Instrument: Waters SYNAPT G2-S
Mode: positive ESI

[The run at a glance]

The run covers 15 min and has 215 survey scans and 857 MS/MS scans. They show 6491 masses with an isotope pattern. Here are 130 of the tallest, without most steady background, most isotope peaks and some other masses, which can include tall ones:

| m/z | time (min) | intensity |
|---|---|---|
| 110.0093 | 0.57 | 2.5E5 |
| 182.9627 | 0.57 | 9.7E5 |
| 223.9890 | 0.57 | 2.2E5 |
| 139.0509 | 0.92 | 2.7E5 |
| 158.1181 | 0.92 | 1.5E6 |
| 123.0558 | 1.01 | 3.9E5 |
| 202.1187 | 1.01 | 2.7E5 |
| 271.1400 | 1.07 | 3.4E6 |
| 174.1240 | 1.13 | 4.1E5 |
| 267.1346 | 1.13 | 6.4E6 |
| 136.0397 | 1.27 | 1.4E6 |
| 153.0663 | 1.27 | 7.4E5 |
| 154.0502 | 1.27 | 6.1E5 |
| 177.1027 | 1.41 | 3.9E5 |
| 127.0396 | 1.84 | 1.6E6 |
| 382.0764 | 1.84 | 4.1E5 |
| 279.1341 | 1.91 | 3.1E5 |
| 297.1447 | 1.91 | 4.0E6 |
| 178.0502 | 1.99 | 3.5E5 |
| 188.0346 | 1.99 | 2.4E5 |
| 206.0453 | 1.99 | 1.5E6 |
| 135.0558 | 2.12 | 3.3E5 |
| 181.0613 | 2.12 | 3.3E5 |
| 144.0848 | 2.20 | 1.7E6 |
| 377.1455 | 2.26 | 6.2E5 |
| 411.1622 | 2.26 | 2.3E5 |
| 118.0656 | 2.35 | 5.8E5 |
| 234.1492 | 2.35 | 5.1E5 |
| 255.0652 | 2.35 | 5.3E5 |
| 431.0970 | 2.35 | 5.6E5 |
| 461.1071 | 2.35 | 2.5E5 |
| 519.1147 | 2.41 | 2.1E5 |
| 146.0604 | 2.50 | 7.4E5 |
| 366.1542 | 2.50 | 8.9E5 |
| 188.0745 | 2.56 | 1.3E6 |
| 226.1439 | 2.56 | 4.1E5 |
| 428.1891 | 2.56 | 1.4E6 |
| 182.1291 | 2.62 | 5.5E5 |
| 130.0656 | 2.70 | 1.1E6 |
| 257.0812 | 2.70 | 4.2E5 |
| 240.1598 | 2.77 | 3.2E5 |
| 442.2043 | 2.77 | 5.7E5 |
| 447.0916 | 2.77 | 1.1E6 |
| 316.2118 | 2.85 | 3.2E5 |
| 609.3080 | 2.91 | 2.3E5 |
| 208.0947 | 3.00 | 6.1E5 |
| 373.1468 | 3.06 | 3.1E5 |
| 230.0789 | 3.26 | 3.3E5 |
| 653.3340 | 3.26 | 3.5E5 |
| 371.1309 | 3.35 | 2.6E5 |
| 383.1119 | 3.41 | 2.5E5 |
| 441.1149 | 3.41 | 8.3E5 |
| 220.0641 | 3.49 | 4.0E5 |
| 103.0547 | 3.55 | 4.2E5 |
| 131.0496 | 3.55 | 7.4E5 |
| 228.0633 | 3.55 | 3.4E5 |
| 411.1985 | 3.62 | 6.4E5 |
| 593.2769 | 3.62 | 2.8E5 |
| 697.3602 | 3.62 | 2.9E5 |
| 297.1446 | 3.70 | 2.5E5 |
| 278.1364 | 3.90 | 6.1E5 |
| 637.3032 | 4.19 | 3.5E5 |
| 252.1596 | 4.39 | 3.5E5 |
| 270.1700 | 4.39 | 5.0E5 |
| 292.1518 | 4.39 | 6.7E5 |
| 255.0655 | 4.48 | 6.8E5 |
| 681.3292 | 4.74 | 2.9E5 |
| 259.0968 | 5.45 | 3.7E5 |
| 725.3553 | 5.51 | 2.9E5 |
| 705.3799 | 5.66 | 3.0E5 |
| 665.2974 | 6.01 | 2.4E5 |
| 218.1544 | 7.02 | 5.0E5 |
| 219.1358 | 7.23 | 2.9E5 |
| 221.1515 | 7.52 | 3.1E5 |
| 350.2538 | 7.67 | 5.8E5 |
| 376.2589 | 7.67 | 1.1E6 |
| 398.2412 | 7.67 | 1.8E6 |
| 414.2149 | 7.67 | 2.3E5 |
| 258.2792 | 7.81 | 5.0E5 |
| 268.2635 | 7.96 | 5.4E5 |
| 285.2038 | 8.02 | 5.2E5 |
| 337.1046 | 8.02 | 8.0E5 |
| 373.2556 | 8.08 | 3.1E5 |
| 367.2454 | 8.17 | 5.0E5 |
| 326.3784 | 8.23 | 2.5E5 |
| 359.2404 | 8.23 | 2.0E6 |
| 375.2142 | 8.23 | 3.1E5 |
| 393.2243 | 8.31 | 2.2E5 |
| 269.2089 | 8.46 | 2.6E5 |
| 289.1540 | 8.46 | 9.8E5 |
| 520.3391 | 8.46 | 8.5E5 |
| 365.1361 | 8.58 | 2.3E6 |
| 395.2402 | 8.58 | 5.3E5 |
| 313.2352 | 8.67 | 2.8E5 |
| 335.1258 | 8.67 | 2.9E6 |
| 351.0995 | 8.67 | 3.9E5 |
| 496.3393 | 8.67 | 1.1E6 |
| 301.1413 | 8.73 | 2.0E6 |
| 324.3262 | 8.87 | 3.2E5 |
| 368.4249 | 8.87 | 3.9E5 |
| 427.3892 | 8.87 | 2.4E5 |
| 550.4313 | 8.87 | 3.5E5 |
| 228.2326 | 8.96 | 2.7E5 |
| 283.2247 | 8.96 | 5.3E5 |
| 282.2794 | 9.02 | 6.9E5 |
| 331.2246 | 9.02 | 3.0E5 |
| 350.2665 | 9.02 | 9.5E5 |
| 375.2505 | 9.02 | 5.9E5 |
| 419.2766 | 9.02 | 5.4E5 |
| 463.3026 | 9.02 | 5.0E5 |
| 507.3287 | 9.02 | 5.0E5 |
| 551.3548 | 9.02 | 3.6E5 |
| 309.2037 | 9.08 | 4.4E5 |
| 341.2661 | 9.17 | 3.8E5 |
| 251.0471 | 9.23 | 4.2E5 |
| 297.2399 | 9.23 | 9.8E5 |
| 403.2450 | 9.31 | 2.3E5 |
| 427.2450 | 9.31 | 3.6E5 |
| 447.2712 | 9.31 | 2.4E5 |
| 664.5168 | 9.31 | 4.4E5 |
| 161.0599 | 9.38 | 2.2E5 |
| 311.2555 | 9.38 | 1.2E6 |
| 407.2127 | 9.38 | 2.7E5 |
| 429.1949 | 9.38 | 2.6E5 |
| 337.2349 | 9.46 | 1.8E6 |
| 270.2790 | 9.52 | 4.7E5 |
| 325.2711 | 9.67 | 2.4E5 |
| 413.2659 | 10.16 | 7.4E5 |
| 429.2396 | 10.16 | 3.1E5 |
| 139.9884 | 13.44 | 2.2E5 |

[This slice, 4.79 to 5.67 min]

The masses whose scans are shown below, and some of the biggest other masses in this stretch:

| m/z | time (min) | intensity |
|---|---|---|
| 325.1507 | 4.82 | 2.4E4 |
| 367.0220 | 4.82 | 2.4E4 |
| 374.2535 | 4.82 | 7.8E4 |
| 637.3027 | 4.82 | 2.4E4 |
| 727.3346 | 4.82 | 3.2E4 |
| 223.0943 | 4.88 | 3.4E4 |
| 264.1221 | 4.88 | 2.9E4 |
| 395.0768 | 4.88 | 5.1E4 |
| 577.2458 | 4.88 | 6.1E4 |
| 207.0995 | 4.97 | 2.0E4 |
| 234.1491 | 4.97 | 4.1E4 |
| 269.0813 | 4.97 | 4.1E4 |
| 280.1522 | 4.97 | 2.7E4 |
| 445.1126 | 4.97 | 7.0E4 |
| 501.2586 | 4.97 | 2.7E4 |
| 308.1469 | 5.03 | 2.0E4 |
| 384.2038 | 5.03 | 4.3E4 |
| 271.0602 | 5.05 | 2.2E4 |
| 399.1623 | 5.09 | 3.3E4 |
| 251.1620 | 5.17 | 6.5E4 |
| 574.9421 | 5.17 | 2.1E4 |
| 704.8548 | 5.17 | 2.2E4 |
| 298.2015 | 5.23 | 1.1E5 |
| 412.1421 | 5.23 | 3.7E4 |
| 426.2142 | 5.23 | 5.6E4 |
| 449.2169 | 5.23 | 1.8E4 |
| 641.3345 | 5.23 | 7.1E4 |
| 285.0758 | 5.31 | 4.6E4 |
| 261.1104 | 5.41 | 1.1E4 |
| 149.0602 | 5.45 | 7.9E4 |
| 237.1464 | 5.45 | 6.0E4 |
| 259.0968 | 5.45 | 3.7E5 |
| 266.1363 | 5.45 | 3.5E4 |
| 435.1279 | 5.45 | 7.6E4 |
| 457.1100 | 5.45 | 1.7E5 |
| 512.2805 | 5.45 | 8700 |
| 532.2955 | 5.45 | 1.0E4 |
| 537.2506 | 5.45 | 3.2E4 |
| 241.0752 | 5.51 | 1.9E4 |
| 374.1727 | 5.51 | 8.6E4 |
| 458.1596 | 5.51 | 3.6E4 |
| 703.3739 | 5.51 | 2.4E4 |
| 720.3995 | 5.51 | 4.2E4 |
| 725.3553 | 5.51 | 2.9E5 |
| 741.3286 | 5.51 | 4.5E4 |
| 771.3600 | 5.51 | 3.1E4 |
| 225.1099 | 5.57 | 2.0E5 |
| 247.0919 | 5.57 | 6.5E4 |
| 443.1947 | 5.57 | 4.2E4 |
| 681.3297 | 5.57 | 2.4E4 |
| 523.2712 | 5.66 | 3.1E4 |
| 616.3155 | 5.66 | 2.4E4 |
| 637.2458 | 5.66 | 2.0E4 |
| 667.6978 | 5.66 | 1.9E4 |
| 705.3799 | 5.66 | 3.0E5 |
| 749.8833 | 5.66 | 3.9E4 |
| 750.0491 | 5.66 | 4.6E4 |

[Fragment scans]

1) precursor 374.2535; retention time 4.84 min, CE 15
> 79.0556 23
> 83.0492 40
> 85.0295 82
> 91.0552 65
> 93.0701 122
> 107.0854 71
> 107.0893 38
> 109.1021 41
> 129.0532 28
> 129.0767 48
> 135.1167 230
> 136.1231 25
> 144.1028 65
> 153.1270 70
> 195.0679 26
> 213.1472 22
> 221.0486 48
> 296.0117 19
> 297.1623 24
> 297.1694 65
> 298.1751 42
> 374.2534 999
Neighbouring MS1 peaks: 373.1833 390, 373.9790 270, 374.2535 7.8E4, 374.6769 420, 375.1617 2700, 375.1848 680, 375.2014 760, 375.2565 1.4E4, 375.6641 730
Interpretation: Tentative composition C19H36NO6+. This spectrum alone may not be enough to confirm it.
Fragment ions: 79.0556 C6H7+; 83.0492 C5H7O+; 85.0295 C4H5O2+; 91.0552 C7H7+; 93.0701 C7H9+; 107.0854 C8H11+; 109.1021 C8H13+; 135.1167 C10H15+; 144.1028 C7H14NO2+; 153.1270 C10H17O+; 195.0679 C10H11O4+; 297.1694 C16H25O5+; 374.2534 C19H36NO6+ precursor

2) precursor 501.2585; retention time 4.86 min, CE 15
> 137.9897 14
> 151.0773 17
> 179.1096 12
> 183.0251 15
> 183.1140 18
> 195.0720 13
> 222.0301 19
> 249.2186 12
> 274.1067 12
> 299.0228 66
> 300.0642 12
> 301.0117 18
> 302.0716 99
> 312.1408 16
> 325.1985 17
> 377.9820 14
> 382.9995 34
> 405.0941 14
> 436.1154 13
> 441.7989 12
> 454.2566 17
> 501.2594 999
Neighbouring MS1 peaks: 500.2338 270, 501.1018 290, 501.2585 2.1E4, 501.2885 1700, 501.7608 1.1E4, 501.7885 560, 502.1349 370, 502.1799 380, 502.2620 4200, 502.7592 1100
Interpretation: Likely multiply charged ion. This ion alone may not settle the call.

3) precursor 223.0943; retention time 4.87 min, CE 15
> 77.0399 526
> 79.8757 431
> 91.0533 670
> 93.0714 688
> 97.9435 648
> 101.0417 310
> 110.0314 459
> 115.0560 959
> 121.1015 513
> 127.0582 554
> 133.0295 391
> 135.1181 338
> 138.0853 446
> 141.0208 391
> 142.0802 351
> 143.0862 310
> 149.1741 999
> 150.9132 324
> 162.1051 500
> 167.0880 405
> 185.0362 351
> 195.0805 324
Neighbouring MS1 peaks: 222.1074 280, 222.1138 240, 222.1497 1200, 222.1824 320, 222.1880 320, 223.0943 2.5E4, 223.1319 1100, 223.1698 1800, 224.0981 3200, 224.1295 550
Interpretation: Precursor loses C5H8O4 to 91.0533. By mass alone: 93.0714 C7H9+.

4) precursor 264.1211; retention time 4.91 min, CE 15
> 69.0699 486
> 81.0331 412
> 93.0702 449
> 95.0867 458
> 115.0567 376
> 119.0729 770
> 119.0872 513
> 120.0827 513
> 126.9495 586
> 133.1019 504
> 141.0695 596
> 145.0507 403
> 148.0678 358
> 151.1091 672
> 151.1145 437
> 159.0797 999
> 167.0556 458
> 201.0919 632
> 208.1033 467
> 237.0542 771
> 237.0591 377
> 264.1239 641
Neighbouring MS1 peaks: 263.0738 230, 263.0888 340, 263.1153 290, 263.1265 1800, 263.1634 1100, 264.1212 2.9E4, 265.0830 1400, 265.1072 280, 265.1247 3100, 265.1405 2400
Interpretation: By mass alone: 133.1019 C10H13+, 95.0867 C7H11+, 93.0702 C7H9+, 69.0699 C5H9+.

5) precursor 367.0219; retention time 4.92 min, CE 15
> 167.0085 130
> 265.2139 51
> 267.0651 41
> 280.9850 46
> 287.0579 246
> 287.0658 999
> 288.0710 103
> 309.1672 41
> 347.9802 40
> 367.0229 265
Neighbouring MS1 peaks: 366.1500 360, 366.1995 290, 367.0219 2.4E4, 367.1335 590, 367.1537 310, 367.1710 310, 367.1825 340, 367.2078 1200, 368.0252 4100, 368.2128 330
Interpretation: Precursor loses SO3 to 287.0658, HPO3 to 287.0579.

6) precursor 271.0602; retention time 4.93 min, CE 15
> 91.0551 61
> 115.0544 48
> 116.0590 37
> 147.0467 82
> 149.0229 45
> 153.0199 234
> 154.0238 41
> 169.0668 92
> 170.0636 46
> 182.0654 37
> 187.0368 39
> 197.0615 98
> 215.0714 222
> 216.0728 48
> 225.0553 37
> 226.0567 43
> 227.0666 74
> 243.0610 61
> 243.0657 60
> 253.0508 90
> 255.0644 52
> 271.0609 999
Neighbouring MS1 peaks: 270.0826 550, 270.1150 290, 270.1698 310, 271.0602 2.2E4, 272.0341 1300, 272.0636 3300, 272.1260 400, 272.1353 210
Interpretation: The ion is C15H11O5+.
Fragment ions: 91.0551 C7H7+; 115.0544 C9H7+; 149.0229 C8H5O3+; 153.0199 C7H5O4+; 169.0668 C12H9O+; 197.0615 C13H9O2+ loss of C2H2O3; 215.0714 C13H11O3+ loss of C2O2; 225.0553 C14H9O3+ loss of CH2O2; 243.0657 C14H11O4+ loss of CO; 253.0508 C15H9O4+ loss of H2O; 271.0609 C15H11O5+ precursor

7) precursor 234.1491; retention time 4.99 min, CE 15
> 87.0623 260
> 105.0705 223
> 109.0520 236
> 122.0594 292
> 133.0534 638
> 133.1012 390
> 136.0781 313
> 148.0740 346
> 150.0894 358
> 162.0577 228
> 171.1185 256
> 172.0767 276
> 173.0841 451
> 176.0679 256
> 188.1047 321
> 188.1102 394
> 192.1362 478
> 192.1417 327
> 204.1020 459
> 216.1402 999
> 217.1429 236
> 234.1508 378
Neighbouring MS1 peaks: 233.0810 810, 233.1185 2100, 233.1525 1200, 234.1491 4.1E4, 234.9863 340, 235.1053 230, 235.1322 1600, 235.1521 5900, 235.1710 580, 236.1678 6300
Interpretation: The ion is C14H20NO2+. Some main peaks are unassigned, so the spectrum may be mixed.

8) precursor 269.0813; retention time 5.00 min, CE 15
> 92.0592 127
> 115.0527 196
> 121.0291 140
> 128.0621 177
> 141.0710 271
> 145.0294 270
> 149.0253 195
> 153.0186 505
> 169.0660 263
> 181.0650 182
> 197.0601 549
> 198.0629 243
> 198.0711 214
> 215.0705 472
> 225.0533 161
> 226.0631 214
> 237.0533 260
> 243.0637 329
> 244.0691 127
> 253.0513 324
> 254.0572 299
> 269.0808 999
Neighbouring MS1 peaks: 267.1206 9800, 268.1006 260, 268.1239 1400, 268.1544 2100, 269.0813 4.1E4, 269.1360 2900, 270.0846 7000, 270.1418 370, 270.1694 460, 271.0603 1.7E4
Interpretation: C16H13O4+; most likely C16H12O4 as [M+H]+. No structure assigned.
Fragment ions: 121.0291 C7H5O2+; 141.0710 C11H9+; 145.0294 C9H5O2+; 149.0253 C8H5O3+; 153.0186 C7H5O4+; 169.0660 C12H9O+; 181.0650 C13H9O+ loss of C3H4O3; 197.0601 C13H9O2+ loss of C3H4O2; 215.0705 C13H11O3+ loss of C3H2O; 253.0513 C15H9O4+ loss of CH4; 269.0808 C16H13O4+ precursor
Ranked candidates: 16% Formononetin, COc1ccc(-c2coc3cc(O)ccc3c2=O)cc1 as [M+H]+; 6% isosakuranetin, COc1ccc(C2CC(=O)c3c(O)cc(O)cc3O2)cc1 as [M+H-H2O]+; 5% 2,3-dihydrobiochanin A, COc1ccc(C2COc3cc(O)cc(O)c3C2=O)cc1 as [M+H-H2O]+; 4% 2',4',6'-Trihydroxy-4-methoxychalcone, COc1ccc(C=CC(=O)c2c(O)cc(O)cc2O)cc1 as [M+H-H2O]+; 69% something else

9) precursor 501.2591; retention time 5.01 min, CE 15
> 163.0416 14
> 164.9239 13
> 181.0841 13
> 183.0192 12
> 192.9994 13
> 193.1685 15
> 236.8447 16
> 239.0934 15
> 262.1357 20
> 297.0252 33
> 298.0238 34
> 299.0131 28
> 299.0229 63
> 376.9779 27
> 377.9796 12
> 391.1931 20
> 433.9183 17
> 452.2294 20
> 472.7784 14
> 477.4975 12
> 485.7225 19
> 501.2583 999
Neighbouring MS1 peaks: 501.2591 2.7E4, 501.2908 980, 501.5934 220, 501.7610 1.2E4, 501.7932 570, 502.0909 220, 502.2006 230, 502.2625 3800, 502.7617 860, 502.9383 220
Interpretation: Likely multiply charged ion. This ion alone may not settle the call.

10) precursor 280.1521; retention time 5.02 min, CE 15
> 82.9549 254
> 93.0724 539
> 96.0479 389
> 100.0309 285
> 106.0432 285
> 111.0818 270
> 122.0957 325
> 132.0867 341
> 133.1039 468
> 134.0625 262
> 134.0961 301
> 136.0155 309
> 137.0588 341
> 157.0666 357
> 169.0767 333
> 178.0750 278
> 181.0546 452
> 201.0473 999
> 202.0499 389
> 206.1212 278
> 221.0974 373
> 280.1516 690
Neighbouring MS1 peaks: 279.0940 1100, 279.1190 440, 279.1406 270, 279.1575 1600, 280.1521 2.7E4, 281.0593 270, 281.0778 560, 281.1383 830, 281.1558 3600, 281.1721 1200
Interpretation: Precursor loses C6H10O4 to 134.0961.

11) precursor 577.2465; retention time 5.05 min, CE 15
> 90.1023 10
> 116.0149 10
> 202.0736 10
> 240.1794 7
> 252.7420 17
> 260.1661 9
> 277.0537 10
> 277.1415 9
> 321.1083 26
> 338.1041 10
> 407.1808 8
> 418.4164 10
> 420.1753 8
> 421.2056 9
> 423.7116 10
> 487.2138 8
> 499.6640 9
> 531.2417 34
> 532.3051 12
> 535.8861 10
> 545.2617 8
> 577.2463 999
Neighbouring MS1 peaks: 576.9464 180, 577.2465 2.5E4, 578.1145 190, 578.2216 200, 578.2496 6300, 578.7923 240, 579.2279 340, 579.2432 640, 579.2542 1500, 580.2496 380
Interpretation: Precursor loses CH2O2 to 531.2417. By mass alone: 90.1023 C3H12N3+.

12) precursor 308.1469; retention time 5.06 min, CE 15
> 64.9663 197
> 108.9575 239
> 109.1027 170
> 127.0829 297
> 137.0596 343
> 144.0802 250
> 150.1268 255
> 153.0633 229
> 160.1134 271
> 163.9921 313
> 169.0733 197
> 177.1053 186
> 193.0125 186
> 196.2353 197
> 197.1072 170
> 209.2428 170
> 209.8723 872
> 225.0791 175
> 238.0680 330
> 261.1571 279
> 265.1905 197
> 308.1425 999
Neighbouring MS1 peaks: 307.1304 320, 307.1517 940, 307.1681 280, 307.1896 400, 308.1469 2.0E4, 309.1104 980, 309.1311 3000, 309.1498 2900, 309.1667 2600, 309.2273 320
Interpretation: By mass alone: 160.1134 C11H14N+, 109.1027 C8H13+.

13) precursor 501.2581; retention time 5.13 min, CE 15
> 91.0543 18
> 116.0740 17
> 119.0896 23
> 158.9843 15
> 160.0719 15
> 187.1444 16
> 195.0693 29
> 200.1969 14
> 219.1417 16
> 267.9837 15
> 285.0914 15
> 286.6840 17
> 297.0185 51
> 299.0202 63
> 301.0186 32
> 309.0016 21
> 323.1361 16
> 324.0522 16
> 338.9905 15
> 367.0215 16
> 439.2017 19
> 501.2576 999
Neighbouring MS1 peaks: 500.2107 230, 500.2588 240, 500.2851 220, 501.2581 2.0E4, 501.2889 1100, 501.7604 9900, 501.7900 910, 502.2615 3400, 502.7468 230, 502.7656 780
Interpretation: Likely multiply charged ion. This ion alone may not settle the call.

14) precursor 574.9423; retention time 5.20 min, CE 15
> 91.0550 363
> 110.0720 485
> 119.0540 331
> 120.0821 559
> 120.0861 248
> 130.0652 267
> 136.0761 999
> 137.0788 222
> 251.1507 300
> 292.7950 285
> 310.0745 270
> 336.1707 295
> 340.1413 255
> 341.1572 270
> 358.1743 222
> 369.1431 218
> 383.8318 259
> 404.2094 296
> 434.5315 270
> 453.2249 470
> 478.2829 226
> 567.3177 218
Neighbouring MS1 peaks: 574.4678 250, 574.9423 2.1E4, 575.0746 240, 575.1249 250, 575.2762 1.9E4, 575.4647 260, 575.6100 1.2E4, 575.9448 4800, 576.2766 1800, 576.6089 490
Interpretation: By mass alone: 120.0821 C8H10N+, 91.0550 C7H7+. Possible markers: 120.0821 (phenylalanine immonium), 91.0550 (benzyl or tropylium). The spectrum may be mixed.

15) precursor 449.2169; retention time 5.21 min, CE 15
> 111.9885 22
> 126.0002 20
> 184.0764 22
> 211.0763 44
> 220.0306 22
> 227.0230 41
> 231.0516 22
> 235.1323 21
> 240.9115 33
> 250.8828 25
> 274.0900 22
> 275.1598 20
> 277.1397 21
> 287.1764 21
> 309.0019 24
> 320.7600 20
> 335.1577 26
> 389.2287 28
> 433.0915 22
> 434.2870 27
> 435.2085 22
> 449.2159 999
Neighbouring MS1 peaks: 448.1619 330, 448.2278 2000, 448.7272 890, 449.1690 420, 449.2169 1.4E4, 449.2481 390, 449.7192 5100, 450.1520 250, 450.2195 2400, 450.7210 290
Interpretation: Likely multiply charged ion. This ion alone may not settle the call.

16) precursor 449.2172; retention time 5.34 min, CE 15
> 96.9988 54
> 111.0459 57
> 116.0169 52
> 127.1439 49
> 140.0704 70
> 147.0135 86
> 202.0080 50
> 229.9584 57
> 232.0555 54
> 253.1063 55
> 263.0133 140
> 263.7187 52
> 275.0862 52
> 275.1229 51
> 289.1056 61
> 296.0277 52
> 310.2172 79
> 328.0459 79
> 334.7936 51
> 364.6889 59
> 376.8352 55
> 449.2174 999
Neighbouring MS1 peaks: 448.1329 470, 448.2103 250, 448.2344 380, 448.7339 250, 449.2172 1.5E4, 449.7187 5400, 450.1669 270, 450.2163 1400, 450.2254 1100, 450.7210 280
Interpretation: Likely multiply charged ion. This ion alone may not settle the call.

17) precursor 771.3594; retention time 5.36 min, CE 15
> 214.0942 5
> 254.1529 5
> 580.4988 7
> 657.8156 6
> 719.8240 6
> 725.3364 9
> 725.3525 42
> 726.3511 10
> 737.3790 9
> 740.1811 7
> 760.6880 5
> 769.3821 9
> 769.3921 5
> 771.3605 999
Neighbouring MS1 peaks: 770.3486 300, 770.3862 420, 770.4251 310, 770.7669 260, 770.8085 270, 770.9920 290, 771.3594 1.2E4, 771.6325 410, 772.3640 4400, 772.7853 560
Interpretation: Precursor loses H2S to 737.3790, CH2O2 to 725.3525.

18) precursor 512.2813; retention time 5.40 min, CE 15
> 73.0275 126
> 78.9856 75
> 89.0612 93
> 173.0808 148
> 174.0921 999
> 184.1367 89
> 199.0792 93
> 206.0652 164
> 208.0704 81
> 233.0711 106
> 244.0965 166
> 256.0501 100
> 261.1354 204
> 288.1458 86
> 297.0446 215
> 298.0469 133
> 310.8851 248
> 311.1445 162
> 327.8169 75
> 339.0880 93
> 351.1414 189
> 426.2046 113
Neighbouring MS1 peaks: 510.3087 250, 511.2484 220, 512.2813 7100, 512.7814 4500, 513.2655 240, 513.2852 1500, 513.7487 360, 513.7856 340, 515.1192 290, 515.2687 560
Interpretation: By mass alone: 89.0612 C4H9O2+, 73.0275 C3H5O2+.

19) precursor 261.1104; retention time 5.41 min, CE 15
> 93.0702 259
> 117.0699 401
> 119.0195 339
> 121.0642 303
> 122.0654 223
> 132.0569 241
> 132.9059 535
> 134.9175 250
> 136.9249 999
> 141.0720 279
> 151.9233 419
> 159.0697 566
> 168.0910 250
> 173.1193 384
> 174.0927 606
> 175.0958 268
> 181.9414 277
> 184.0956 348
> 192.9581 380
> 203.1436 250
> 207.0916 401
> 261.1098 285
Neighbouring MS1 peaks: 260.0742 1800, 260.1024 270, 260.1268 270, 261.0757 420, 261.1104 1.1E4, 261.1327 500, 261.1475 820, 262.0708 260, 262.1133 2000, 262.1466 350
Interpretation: By mass alone: 93.0702 C7H9+.

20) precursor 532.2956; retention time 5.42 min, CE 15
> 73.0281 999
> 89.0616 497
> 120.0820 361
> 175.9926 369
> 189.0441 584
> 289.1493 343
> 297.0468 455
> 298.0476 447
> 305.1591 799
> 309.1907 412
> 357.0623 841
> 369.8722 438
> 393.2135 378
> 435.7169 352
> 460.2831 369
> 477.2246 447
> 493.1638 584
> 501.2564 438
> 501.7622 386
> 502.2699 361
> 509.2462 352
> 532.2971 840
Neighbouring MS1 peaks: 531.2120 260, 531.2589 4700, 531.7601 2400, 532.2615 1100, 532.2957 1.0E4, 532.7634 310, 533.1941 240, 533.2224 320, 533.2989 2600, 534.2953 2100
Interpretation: Precursor loses CH5N to 501.2564. By mass alone: 120.0820 C8H10N+, 89.0616 C4H9O2+, 73.0281 C3H5O2+. Possible markers: 120.0820 (phenylalanine immonium), 89.0616 (polyethylene glycol unit).

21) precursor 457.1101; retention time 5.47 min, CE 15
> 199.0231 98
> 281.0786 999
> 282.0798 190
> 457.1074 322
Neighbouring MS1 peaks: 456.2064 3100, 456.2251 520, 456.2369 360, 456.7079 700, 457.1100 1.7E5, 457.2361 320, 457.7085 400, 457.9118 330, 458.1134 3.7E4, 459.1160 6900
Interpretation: Tentative composition C21H22NaO10+.
Fragment ions: 281.0786 C15H14NaO4+; 457.1074 C21H22NaO10+ precursor
Ranked candidates for C21H22O10 [M+Na]+: 14% Genoketide A2, CC(=O)Cc1cc2cccc(OC3OC(C(=O)O)C(O)C(O)C3O)c2c(O)c1C(C)=O; 86% something else

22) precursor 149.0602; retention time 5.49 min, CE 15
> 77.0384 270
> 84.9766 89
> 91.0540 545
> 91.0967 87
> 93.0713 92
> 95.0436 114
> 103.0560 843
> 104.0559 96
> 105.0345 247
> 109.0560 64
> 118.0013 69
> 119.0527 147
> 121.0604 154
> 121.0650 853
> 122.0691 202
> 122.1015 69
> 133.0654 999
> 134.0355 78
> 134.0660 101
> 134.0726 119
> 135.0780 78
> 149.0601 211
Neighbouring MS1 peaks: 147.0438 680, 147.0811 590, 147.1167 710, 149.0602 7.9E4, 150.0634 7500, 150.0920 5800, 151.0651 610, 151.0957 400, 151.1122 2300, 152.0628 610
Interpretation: The ion is C9H9O2+.
Fragment ions: 77.0384 C6H5+ loss of C3H4O2; 91.0540 C7H7+ loss of C2H2O2; 93.0713 C7H9+ loss of C2O2; 103.0560 C8H7+ loss of CH2O2; 105.0345 C7H5O+ loss of C2H4O; 121.0650 C8H9O+ loss of CO; 149.0601 C9H9O2+ precursor

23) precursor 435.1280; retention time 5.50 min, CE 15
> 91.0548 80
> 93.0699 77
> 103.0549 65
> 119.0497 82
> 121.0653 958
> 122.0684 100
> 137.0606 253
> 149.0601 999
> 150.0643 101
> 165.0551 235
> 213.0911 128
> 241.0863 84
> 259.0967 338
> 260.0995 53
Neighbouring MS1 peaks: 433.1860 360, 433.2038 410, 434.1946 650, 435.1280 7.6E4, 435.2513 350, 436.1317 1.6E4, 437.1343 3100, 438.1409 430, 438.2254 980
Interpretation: C21H23O10+; most likely C21H22O10 as [M+H]+. No structure assigned.
Fragment ions: 91.0548 C7H7+; 93.0699 C7H9+; 103.0549 C8H7+; 119.0497 C8H7O+; 121.0653 C8H9O+; 137.0606 C8H9O2+; 149.0601 C9H9O2+; 165.0551 C9H9O3+; 213.0911 C14H13O2+; 241.0863 C15H13O3+; 259.0967 C15H15O4+
Ranked candidates for C21H22O10 [M+H]+: 23% CC(C(=O)c1ccc(OC2OC(C(=O)O)C(O)C(O)C2O)cc1O)c1ccc(O)cc1; 77% something else

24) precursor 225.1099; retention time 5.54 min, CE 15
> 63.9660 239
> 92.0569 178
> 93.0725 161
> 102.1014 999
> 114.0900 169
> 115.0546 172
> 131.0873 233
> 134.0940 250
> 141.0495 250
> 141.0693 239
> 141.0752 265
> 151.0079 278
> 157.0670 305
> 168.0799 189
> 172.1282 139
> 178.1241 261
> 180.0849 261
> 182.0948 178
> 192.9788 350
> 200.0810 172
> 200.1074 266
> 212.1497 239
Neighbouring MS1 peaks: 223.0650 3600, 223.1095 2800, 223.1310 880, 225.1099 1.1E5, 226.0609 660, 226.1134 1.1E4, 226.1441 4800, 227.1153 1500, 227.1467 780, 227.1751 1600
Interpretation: Unassigned.

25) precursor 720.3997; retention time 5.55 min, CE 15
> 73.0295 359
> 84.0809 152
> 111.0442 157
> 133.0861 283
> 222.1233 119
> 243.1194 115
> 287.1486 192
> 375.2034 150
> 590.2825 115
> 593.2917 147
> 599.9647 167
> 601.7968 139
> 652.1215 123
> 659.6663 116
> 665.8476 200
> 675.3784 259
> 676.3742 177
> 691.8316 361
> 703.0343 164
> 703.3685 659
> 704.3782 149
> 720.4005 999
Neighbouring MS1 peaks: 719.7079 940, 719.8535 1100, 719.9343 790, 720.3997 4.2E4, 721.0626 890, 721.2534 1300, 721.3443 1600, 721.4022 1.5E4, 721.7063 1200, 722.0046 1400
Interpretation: Precursor loses CH3NO to 675.3784. By mass alone: 84.0809 C5H10N+, 73.0295 C3H5O2+. Possible markers: 84.0809 (lysine or pipecolate immonium).

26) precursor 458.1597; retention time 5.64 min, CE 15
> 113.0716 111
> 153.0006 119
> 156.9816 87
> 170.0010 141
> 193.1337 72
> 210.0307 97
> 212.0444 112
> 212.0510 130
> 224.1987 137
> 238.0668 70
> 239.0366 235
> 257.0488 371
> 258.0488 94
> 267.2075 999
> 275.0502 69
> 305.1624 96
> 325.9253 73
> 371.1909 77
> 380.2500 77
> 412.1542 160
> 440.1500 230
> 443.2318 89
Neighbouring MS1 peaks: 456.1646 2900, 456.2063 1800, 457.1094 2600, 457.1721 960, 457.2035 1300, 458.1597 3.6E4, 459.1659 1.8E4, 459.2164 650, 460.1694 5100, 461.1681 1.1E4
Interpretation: Precursor loses H2O to 440.1500, CH2O2 to 412.1542. By mass alone: 113.0716 C5H9N2O+.

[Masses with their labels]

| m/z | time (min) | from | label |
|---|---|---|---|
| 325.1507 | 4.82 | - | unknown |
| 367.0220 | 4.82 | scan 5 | unknown |
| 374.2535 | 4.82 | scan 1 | tentatively C19H36NO6+ |
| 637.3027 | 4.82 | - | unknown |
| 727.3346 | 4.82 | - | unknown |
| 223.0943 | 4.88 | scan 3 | unknown |
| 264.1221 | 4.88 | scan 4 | unknown |
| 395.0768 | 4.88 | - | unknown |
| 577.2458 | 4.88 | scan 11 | unknown |
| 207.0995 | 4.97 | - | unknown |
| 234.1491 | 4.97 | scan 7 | probably C14H20NO2+ (the spectrum may be mixed) |
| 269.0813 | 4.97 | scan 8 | probably C16H12O4 [M+H]+ |
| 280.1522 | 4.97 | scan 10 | unknown |
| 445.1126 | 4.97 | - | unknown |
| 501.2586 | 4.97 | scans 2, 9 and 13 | probably a multiply charged ion |
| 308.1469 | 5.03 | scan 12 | unknown |
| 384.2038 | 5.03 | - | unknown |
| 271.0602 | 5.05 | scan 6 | C15H11O5+ |
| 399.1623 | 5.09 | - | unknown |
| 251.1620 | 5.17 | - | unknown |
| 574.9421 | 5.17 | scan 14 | unknown |
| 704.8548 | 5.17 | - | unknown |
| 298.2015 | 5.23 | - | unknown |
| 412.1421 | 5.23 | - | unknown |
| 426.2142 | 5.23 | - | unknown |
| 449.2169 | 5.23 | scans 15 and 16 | probably a multiply charged ion |
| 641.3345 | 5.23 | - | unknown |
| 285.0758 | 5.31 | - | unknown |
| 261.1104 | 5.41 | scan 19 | unknown |
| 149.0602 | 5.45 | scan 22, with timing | C9H9O2+, probably an in-source fragment of the molecule that gives 435.1279 (C21H22O10) |
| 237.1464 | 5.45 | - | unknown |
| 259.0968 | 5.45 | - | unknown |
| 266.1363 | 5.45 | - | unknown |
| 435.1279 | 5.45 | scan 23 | probably C21H22O10 [M+H]+ |
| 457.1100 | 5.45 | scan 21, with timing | probably [M+Na]+ of the molecule that gives 435.1279 (C21H22O10) |
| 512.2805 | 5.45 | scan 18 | unknown |
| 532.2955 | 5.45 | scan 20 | unknown |
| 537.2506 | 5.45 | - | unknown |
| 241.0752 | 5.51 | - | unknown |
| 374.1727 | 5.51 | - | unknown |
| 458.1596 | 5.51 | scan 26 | unknown |
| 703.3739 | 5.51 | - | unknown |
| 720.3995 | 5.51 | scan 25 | unknown |
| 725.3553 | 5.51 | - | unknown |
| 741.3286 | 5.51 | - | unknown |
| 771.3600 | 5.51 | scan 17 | unknown |
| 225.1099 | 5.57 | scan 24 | unknown |
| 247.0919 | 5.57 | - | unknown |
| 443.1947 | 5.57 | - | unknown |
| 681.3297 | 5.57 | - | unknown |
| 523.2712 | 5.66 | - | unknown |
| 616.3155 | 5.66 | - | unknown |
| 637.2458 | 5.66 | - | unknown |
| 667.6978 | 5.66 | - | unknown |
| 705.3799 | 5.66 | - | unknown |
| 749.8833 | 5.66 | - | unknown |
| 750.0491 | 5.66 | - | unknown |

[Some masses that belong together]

- At 5.45 min, 3 masses probably come from one molecule, C21H22O10: 435.1279 [M+H]+, 457.1100 [M+Na]+ and 149.0602 fragment.